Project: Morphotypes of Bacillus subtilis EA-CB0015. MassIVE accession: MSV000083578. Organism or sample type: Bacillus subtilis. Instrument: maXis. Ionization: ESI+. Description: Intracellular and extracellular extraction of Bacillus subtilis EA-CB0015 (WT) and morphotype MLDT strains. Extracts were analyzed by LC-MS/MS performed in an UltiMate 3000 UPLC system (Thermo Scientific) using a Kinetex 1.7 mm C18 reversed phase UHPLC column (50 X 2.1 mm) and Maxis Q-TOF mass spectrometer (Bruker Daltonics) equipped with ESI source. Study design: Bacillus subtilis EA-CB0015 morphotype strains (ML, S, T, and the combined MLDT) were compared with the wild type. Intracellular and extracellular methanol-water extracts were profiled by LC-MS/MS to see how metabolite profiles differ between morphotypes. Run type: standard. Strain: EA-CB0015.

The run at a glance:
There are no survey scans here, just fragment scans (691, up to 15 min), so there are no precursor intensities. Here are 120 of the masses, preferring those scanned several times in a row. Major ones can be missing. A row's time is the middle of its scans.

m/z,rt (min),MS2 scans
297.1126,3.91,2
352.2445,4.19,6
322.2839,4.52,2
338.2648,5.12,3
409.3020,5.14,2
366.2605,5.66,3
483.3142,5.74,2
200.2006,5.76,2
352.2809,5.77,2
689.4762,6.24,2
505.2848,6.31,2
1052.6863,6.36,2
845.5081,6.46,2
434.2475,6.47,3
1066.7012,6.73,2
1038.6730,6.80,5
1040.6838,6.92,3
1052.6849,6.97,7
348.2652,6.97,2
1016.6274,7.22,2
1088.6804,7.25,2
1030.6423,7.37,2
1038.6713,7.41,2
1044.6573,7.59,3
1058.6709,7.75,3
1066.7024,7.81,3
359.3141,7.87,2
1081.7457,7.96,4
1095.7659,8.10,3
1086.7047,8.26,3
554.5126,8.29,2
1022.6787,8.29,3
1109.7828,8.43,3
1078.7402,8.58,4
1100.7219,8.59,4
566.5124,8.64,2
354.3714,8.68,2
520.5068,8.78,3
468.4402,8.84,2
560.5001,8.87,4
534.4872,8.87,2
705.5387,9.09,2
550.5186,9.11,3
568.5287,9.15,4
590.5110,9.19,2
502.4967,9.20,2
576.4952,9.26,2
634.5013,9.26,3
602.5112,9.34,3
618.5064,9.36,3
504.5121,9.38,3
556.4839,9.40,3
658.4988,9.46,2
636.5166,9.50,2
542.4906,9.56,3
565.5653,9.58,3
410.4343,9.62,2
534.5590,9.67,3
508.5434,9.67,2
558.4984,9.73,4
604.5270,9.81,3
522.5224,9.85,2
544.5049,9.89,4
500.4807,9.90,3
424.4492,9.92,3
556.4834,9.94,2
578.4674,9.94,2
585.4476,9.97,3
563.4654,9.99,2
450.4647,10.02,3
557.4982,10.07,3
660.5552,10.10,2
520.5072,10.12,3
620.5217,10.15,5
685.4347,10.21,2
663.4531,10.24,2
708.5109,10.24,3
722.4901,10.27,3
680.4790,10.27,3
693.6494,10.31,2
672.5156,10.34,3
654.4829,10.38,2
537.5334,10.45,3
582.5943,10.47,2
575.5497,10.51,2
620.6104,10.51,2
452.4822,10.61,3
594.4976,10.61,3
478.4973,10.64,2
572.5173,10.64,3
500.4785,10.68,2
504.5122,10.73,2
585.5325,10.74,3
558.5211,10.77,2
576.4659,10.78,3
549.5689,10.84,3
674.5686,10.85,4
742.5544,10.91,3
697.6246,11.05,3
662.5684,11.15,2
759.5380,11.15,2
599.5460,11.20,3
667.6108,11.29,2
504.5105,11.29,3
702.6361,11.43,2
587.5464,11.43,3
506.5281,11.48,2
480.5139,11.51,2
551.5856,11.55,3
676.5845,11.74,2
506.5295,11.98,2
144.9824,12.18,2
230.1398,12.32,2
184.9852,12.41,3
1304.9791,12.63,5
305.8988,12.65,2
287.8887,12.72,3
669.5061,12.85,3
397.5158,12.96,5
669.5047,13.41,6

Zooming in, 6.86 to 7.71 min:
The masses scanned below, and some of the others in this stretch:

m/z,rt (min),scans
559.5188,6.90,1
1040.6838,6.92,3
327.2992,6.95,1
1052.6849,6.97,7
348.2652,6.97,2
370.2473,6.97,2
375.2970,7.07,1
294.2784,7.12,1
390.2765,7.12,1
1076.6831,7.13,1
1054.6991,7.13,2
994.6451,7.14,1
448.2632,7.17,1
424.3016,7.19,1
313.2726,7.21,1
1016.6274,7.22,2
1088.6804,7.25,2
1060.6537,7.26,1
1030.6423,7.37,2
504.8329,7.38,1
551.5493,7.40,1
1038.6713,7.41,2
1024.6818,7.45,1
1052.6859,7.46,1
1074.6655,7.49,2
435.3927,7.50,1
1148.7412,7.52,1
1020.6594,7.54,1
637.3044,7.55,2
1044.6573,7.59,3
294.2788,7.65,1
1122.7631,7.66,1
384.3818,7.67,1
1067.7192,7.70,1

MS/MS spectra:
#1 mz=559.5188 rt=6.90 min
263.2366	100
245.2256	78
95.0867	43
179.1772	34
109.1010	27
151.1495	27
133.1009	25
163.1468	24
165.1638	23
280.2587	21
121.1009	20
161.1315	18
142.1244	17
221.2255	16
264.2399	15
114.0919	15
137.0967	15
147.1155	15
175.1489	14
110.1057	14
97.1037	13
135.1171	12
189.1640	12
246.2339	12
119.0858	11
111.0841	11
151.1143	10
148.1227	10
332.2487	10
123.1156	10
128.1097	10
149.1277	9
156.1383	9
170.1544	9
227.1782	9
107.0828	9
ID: Ion formula C36H67N2O2+; adduct and structure open.
Peak formulas, by exact mass: 263.2366: C18H31O+; 245.2256: C18H29+; 227.1782: C17H23+; 221.2255: C16H29+; 189.1640: C14H21+; 175.1489: C13H19+; 170.1544: C10H20NO+; 165.1638: C12H21+; 161.1315: C12H17+; 156.1383: C9H18NO+; 151.1495: C11H19+; 149.1277: C6H17N2O2+; 142.1244: C8H16NO+; 137.0967: C9H13O+; 135.1171: C10H15+; 133.1009: C10H13+; 121.1009: C9H13+; 119.0858: C9H11+; 114.0919: C6H12NO+; 109.1010: C8H13+; 107.0828: C3H11N2O2+; 95.0867: C7H11+

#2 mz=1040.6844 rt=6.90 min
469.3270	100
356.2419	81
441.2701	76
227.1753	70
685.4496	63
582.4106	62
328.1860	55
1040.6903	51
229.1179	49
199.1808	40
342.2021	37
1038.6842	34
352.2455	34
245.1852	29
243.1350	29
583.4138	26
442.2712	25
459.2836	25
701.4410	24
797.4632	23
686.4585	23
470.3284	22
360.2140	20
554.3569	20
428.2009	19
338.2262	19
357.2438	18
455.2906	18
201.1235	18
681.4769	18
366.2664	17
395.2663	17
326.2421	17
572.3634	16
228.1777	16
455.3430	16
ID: Ion C52H94N7O14+, likely [M+H]+ of C52H93N7O14; structure open.
Ranked candidates for C52H93N7O14 [M+H]+: 0.09 CC(C)CCCCCCCCC(O)CC(=O)NC(CCC(=O)O)C(=O)NC(CC(C)C)C(=O)NC(CC(C)C)C(=O)NC(C(=O)NC(CC(=O)O)C(=O)NC(CC(C)C)C(=O)NC(CC(C)C)C(=O)O)C(C)C; 0.08 Gageostatin A, CCC(C)CCCCCCCC(O)CC(=O)NC(CCC(=O)O)C(=O)NC(CC(C)C)C(=O)NC(CC(C)C)C(=O)NC(C(=O)NC(CC(=O)O)C(=O)NC(CC(C)C)C(=O)NC(CC(C)C)C(=O)O)C(C)C; 0.07 CCCCCCCCCCCC(O)CC(=O)NC(CCC(=O)O)C(=O)NC(CC(C)C)C(=O)NC(CC(C)C)C(=O)NC(C(=O)NC(CC(=O)O)C(=O)NC(CC(C)C)C(=O)NC(CC(C)C)C(=O)O)C(C)C; 0.76 other
Peak formulas, by exact mass: 338.2262: C21H28N3O+; 229.1179: C10H17N2O4+; 227.1753: C12H23N2O2+; 201.1235: C9H17N2O3+; 199.1808: C11H23N2O+

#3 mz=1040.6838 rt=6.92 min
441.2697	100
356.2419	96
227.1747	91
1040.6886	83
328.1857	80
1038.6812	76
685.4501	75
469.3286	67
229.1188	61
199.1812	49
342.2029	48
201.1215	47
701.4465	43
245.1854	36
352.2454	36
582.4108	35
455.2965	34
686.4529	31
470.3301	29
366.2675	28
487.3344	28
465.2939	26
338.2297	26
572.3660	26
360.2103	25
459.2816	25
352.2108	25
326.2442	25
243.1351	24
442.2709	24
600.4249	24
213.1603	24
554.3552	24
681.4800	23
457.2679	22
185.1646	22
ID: Ion C52H94N7O14+, likely [M+H]+ of C52H93N7O14; structure open.
Ranked candidates for C52H93N7O14 [M+H]+: 0.09 CC(C)CCCCCCCCC(O)CC(=O)NC(CCC(=O)O)C(=O)NC(CC(C)C)C(=O)NC(CC(C)C)C(=O)NC(C(=O)NC(CC(=O)O)C(=O)NC(CC(C)C)C(=O)NC(CC(C)C)C(=O)O)C(C)C; 0.08 Gageostatin A, CCC(C)CCCCCCCC(O)CC(=O)NC(CCC(=O)O)C(=O)NC(CC(C)C)C(=O)NC(CC(C)C)C(=O)NC(C(=O)NC(CC(=O)O)C(=O)NC(CC(C)C)C(=O)NC(CC(C)C)C(=O)O)C(C)C; 0.07 CCCCCCCCCCCC(O)CC(=O)NC(CCC(=O)O)C(=O)NC(CC(C)C)C(=O)NC(CC(C)C)C(=O)NC(C(=O)NC(CC(=O)O)C(=O)NC(CC(C)C)C(=O)NC(CC(C)C)C(=O)O)C(C)C; 0.76 other
Peak formulas, by exact mass: 326.2442: C17H32N3O3+; 213.1603: C11H21N2O2+; 199.1812: C11H23N2O+; 185.1646: C10H21N2O+

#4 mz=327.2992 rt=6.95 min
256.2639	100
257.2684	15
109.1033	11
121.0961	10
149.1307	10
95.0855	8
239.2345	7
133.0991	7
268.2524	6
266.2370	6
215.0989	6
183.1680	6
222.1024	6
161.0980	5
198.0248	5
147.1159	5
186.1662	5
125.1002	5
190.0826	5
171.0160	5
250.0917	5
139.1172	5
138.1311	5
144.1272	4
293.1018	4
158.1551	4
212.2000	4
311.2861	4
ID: Tentative composition C19H39N2O2+.
Peak formulas, by exact mass: 256.2639: C16H34NO+ loss of C3H5NO; 212.2000: C13H26NO+; 161.0980: C11H13O+; 158.1551: C9H20NO+; 147.1159: C11H15+; 121.0961: C4H13N2O2+; 95.0855: C7H11+

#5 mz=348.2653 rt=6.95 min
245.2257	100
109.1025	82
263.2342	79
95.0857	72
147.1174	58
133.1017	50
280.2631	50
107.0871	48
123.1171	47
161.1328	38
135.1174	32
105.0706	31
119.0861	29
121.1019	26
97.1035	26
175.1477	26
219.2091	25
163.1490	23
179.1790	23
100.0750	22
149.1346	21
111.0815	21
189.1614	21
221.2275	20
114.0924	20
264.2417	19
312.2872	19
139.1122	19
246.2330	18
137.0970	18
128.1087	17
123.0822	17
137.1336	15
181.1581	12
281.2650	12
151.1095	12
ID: Tentative formulas, best first: C20H34N3O2+ 0.18. Small ions: 163.1490 C12H19+, 161.1328 C12H17+, 147.1174 C11H15+, 137.1336 C10H17+, 135.1174 C10H15+, 133.1017 C10H13+, 128.1087 C7H14NO+, 123.1171 C9H15+, 123.0822 C8H11O+, 121.1019 C9H13+, 119.0861 C9H11+, 109.1025 C8H13+, 107.0871 C8H11+, 105.0706 C8H9+, 95.0857 C7H11+.

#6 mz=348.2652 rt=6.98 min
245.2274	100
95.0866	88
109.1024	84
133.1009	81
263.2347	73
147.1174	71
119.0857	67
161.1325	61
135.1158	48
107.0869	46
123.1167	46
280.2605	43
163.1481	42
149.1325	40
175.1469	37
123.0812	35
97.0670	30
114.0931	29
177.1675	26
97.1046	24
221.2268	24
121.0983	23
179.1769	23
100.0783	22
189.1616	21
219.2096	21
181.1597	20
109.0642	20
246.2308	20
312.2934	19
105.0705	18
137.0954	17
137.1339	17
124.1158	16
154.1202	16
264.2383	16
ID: Tentative formulas, best first: C20H34N3O2+ 0.15. Small ions: 147.1174 C11H15+, 137.1339 C10H17+, 119.0857 C9H11+, 114.0931 C6H12NO+, 109.1024 C8H13+, 107.0869 C8H11+, 105.0705 C8H9+, 95.0866 C7H11+.

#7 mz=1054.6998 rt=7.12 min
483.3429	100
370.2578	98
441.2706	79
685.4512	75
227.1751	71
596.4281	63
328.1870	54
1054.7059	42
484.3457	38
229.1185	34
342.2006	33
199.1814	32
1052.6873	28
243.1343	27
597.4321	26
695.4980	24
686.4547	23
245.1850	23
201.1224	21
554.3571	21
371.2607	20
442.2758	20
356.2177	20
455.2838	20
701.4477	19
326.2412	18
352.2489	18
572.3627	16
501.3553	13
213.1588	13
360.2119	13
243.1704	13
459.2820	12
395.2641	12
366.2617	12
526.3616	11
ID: Ion C53H96N7O14+, likely [M+H]+ of C53H95N7O14; structure open. Class: Carboxylic acids and derivatives.
Ranked candidates for C53H95N7O14 [M+H]+: 0.10 Gageostatin B, CCC(C)CC(C)CCCCCC(O)CC(=O)NC(CCC(=O)O)C(=O)NC(CC(C)C)C(=O)NC(CC(C)C)C(=O)NC(C(=O)NC(CC(=O)O)C(=O)NC(CC(C)C)C(=O)NC(CC(C)C)C(=O)O)C(C)C; 0.09 CCC(C)CCCCCCCCC(O)CC(=O)NC(CCC(=O)O)C(=O)NC(CC(C)C)C(=O)NC(CC(C)C)C(=O)NC(C(=O)NC(CC(=O)O)C(=O)NC(CC(C)C)C(=O)NC(CC(C)C)C(=O)O)C(C)C; 0.08 CC(C)CCCCCCCCCC(O)CC(=O)NC(CCC(=O)O)C(=O)NC(CC(C)C)C(=O)NC(CC(C)C)C(=O)NC(C(=O)NC(CC(=O)O)C(=O)NC(CC(C)C)C(=O)NC(CC(C)C)C(=O)O)C(C)C; 0.73 other
Peak formulas, by exact mass: 1054.7059: C53H96N7O14+ precursor; 326.2412: C12H32N5O5+; 243.1704: C12H23N2O3+; 227.1751: C12H23N2O2+; 199.1814: C11H23N2O+

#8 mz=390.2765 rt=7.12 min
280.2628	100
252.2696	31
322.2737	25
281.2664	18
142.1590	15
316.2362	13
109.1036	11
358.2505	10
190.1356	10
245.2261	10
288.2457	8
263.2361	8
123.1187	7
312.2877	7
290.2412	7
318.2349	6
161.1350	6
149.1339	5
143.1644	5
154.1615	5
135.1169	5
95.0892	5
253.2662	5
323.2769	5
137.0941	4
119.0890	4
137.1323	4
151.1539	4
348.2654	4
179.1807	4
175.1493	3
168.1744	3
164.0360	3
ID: Precursor loses CH4O to 358.2505. Small ions: 149.1339 C11H17+, 142.1590 C9H20N+, 123.1187 C9H15+.

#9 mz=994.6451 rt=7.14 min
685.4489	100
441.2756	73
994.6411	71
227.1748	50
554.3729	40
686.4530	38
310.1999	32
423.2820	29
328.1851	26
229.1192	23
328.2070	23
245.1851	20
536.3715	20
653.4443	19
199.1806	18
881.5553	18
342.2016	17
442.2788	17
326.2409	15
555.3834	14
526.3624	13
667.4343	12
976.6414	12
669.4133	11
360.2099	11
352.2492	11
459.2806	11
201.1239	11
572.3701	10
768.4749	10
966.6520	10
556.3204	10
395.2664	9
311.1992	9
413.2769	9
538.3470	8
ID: Tentatively Lipopeptide NO, CC(C)CCCCCCC1CC(=O)NC(CCC(=O)O)C(=O)NC(CC(C)C)C(=O)NC(CC(C)C)C(=O)NC(C(C)C)C(=O)NC(CC(=O)O)C(=O)NC(CC(C)C)C(=O)NC(CC(C)C)C(=O)O1 or a related isomer (C50H87N7O13, [M+H]+).
Ranked candidates for C50H87N7O13 [M+H]+: 0.07 Lipopeptide NO, CC(C)CCCCCCC1CC(=O)NC(CCC(=O)O)C(=O)NC(CC(C)C)C(=O)NC(CC(C)C)C(=O)NC(C(C)C)C(=O)NC(CC(=O)O)C(=O)NC(CC(C)C)C(=O)NC(CC(C)C)C(=O)O1; 0.03 CCCCCCCCCC1CC(=O)NC(CCC(=O)O)C(=O)NC(CC(C)C)C(=O)NC(CC(C)C)C(=O)NC(C(C)C)C(=O)NC(CC(=O)O)C(=O)NC(CC(C)C)C(=O)NC(CC(C)C)C(=O)O1; 0.90 other
Peak formulas, by exact mass: 994.6411: C50H88N7O13+ precursor; 976.6414: C50H86N7O12+ loss of H2O; 966.6520: C49H88N7O12+ loss of CO; 326.2409: C12H32N5O5+; 201.1239: C9H17N2O3+; 199.1806: C11H23N2O+

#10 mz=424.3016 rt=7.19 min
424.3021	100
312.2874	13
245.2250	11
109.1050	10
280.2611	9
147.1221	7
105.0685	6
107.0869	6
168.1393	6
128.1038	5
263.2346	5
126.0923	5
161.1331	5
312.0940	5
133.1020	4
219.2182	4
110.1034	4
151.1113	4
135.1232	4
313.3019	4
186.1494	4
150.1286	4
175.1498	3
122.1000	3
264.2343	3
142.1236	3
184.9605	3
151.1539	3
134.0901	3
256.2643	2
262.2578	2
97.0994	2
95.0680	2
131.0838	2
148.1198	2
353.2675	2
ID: Small ions: 161.1331 C12H17+, 150.1286 C10H16N+, 133.1020 C10H13+, 107.0869 C8H11+.

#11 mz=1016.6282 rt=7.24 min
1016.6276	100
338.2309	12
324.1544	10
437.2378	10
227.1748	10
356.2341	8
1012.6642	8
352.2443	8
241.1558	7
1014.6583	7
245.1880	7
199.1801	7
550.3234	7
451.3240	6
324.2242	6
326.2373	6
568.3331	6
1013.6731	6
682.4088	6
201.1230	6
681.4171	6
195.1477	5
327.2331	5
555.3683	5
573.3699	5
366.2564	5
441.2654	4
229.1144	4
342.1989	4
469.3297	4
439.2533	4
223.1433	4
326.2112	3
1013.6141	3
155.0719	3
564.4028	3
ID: Elutes with scan 9, and the two masses fit one molecule, C50H87N7O13, as [M+H]+ there and [M+Na]+ here. The ion is then C50H87N7NaO13+.
Peak formulas, by exact mass: 1016.6276: C50H87N7NaO13+ precursor; 366.2564: C23H32N3O+; 326.2373: C19H28N5+; 199.1801: C11H23N2O+; 195.1477: C9H20N2NaO+; 155.0719: C8H11O3+

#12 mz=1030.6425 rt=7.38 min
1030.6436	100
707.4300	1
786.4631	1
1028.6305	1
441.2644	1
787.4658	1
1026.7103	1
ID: Ion C51H89N7NaO13+, likely [M+Na]+ of C51H89N7O13; structure open. A better scan would help confirm this.
Ranked candidates for C51H89N7O13 [M+Na]+: 0.11 CCC(C)C1NC(=O)C(CC(C)C)NC(=O)C(CC(=O)O)NC(=O)C(C(C)C)NC(=O)C(CC(C)C)NC(=O)C(CC(C)C)NC(=O)C(CCC(=O)O)NC(=O)CC(CCCCCCCC(C)C)OC1=O; 0.09 Surfactin A, CC(C)CCCCCCCC1CC(=O)NC(CCC(=O)O)C(=O)NC(CC(C)C)C(=O)NC(CC(C)C)C(=O)NC(C(C)C)C(=O)NC(CC(=O)O)C(=O)NC(CC(C)C)C(=O)NC(CC(C)C)C(=O)O1; 0.06 CCC(C)CCCCCCC1CC(=O)NC(CCC(=O)O)C(=O)NC(CC(C)C)C(=O)NC(CC(C)C)C(=O)NC(C(C)C)C(=O)NC(CC(=O)O)C(=O)NC(CC(C)C)C(=O)NC(CC(C)C)C(=O)O1; 0.05 CCC(C)CCCCCCC1CC(=O)NC(CCC(=O)O)C(=O)NC(CC(C)C)C(=O)NC(CC(C)C)C(=O)NC(C(C)C)C(=O)NC(CC(=O)O)C(=O)NC(CC(C)C)C(=O)NC(C(C)CC)C(=O)O1; 0.69 other

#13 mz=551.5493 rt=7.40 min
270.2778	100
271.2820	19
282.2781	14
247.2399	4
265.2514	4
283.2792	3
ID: Ion formula C35H71N2O2+; adduct and structure open.
Peak formulas, by exact mass: 282.2781: C18H36NO+; 270.2778: C17H36NO+; 247.2399: C13H31N2O2+

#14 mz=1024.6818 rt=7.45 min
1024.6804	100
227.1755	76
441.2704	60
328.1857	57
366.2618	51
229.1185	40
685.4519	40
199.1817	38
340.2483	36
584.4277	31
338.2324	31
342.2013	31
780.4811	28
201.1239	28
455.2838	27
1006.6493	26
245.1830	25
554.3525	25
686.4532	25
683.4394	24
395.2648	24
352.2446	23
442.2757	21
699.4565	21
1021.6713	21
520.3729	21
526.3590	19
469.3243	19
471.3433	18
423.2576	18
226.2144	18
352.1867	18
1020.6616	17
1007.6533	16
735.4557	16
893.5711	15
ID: Tentative composition C52H92N7O13+. The selected precursor is its M+2 isotope peak.

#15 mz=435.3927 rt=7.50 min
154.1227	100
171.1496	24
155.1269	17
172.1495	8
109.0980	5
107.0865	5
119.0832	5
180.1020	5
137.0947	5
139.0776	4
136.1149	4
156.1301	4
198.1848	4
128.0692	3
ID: Tentative composition C27H51N2O2+.
Peak formulas, by exact mass: 180.1020: C10H14NO2+; 171.1496: C9H19N2O+; 154.1227: C9H16NO+; 119.0832: C4H11N2O2+; 107.0865: C8H11+

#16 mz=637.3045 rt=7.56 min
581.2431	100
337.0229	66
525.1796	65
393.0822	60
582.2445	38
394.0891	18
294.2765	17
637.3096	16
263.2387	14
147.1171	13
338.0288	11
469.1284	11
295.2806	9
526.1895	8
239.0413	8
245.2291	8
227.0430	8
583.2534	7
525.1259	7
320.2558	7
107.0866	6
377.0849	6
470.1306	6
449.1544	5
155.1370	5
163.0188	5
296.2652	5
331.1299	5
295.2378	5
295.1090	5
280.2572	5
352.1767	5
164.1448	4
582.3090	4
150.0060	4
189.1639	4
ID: Tentative composition C33H51O8P2+.
Ranked candidates for C33H50O8P2 [M+H]+: 0.47 CC(C)(C)c1ccc(OP2(=O)OCC3(CO2)COP(=O)(Oc2ccc(C(C)(C)C)cc2C(C)(C)C)OC3)c(C(C)(C)C)c1; 0.53 other
Peak formulas, by exact mass: 637.3096: C33H51O8P2+ precursor; 581.2431: C29H43O8P2+ loss of C4H8; 525.1796: C25H35O8P2+; 295.2378: C15H36O3P+; 263.2387: C18H31O+; 245.2291: C18H29+; 189.1639: C14H21+; 147.1171: C11H15+; 107.0866: C8H11+

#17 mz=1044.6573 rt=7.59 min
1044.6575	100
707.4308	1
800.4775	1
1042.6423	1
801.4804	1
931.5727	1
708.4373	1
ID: [M+Na]+ of C52H91N7O13; probably Surfactin B, CC(C)CCCCCCCCC1CC(=O)NC(CCC(=O)O)C(=O)NC(CC(C)C)C(=O)NC(CC(C)C)C(=O)NC(C(C)C)C(=O)NC(CC(=O)O)C(=O)NC(CC(C)C)C(=O)NC(CC(C)C)C(=O)O1 or a near isomer. A better scan would help confirm this.
Ranked candidates for C52H91N7O13 [M+Na]+: 0.27 Surfactin B, CC(C)CCCCCCCCC1CC(=O)NC(CCC(=O)O)C(=O)NC(CC(C)C)C(=O)NC(CC(C)C)C(=O)NC(C(C)C)C(=O)NC(CC(=O)O)C(=O)NC(CC(C)C)C(=O)NC(CC(C)C)C(=O)O1; 0.11 Surfactin, CCCCCCCCCCCC1CC(=O)NC(CCC(=O)O)C(=O)NC(CC(C)C)C(=O)NC(CC(C)C)C(=O)NC(C(C)C)C(=O)NC(CC(=O)O)C(=O)NC(CC(C)C)C(=O)NC(CC(C)C)C(=O)O1; 0.09 CCC(C)C1NC(=O)C(CC(C)C)NC(=O)C(CC(=O)O)NC(=O)C(C(C)C)NC(=O)C(CC(C)C)NC(=O)C(CC(C)C)NC(=O)C(CCC(=O)O)NC(=O)CC(CCCCCCCCC(C)C)OC1=O; 0.05 CCC(C)CCCCCCCC1CC(=O)NC(CCC(=O)O)C(=O)NC(CC(C)C)C(=O)NC(CC(C)C)C(=O)NC(C(C)C)C(=O)NC(CC(=O)O)C(=O)NC(CC(C)C)C(=O)NC(CC(C)C)C(=O)O1; 0.48 other

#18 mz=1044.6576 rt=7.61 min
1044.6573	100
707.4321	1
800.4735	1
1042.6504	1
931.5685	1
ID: [M+Na]+ of C52H91N7O13; probably Surfactin B, CC(C)CCCCCCCCC1CC(=O)NC(CCC(=O)O)C(=O)NC(CC(C)C)C(=O)NC(CC(C)C)C(=O)NC(C(C)C)C(=O)NC(CC(=O)O)C(=O)NC(CC(C)C)C(=O)NC(CC(C)C)C(=O)O1 or a near isomer.
Ranked candidates for C52H91N7O13 [M+Na]+: 0.36 Surfactin B, CC(C)CCCCCCCCC1CC(=O)NC(CCC(=O)O)C(=O)NC(CC(C)C)C(=O)NC(CC(C)C)C(=O)NC(C(C)C)C(=O)NC(CC(=O)O)C(=O)NC(CC(C)C)C(=O)NC(CC(C)C)C(=O)O1; 0.05 Surfactin, CCCCCCCCCCCC1CC(=O)NC(CCC(=O)O)C(=O)NC(CC(C)C)C(=O)NC(CC(C)C)C(=O)NC(C(C)C)C(=O)NC(CC(=O)O)C(=O)NC(CC(C)C)C(=O)NC(CC(C)C)C(=O)O1; 0.59 other

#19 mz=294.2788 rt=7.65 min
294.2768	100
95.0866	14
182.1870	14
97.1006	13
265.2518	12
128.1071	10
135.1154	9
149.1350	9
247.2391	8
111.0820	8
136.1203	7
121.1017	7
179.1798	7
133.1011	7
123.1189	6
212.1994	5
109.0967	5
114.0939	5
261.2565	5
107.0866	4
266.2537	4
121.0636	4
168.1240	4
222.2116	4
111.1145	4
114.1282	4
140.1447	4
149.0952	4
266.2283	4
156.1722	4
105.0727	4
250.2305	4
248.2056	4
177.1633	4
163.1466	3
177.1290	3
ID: Small ions: 140.1447 C9H18N+, 121.1017 C9H13+, 114.1282 C7H16N+, 111.0820 C7H11O+, 107.0866 C8H11+, 97.1006 C7H13+, 95.0866 C7H11+.

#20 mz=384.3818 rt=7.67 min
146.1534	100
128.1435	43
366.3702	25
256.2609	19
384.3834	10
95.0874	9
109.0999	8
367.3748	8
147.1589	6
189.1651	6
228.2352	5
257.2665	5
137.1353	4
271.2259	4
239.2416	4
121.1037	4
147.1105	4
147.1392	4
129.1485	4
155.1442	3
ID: Ion C24H50NO2+, likely [M+H]+ of C24H49NO2; structure open. Class: Fatty Acyls.
Ranked candidates for C24H49NO2 [M+H]+: 0.13 N-(1-hydroxyoctyl)hexadecanamide, CCCCCCCCCCCCCCCC(=O)NC(O)CCCCCCC; 0.87 other
Peak formulas, by exact mass: 384.3834: C24H50NO2+ precursor; 189.1651: C14H21+; 146.1534: C8H20NO+; 128.1435: C8H18N+

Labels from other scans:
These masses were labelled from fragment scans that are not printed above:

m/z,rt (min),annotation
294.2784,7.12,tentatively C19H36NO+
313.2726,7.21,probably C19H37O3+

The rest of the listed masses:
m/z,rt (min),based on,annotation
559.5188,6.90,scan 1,C36H67N2O2+
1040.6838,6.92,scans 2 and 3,probably C52H93N7O14 [M+H]+
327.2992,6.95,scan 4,tentatively C19H39N2O2+
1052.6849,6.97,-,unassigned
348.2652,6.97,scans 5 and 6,unassigned
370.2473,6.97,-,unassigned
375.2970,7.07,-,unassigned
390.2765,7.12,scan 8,unassigned
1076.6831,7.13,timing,probably [M+Na]+ of the molecule that gives 1054.6991 (C53H95N7O14)
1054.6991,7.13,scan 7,probably C53H95N7O14 [M+H]+
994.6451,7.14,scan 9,"tentatively Lipopeptide NO or an isomer, C50H87N7O13 [M+H]+"
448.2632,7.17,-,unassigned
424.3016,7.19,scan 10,unassigned
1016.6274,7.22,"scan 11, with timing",probably [M+Na]+ of the molecule that gives 994.6451 (tentatively Lipopeptide NO or an isomer)
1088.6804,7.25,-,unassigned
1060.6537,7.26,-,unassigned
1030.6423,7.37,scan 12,probably C51H89N7O13 [M+Na]+
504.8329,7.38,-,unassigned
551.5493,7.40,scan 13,C35H71N2O2+
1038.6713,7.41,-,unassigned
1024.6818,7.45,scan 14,perhaps an isotope peak of C52H92N7O13+
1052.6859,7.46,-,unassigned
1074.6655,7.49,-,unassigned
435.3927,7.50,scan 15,tentatively C27H51N2O2+
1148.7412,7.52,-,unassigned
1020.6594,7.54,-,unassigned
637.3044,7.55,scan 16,tentatively C33H51O8P2+
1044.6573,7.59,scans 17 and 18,"likely Surfactin B or an isomer, C52H91N7O13 [M+Na]+"
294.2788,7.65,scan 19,unassigned
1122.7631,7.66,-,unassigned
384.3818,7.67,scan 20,probably C24H49NO2 [M+H]+
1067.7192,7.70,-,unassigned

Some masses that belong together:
- At 7.13 min, 2 masses probably come from one molecule, C53H95N7O14: 1054.6991 [M+H]+ and 1076.6831 [M+Na]+.
- At 7.14 min, 2 masses probably come from one molecule, tentatively Lipopeptide NO or an isomer (C50H87N7O13): 994.6451 [M+H]+ and 1016.6274 [M+Na]+.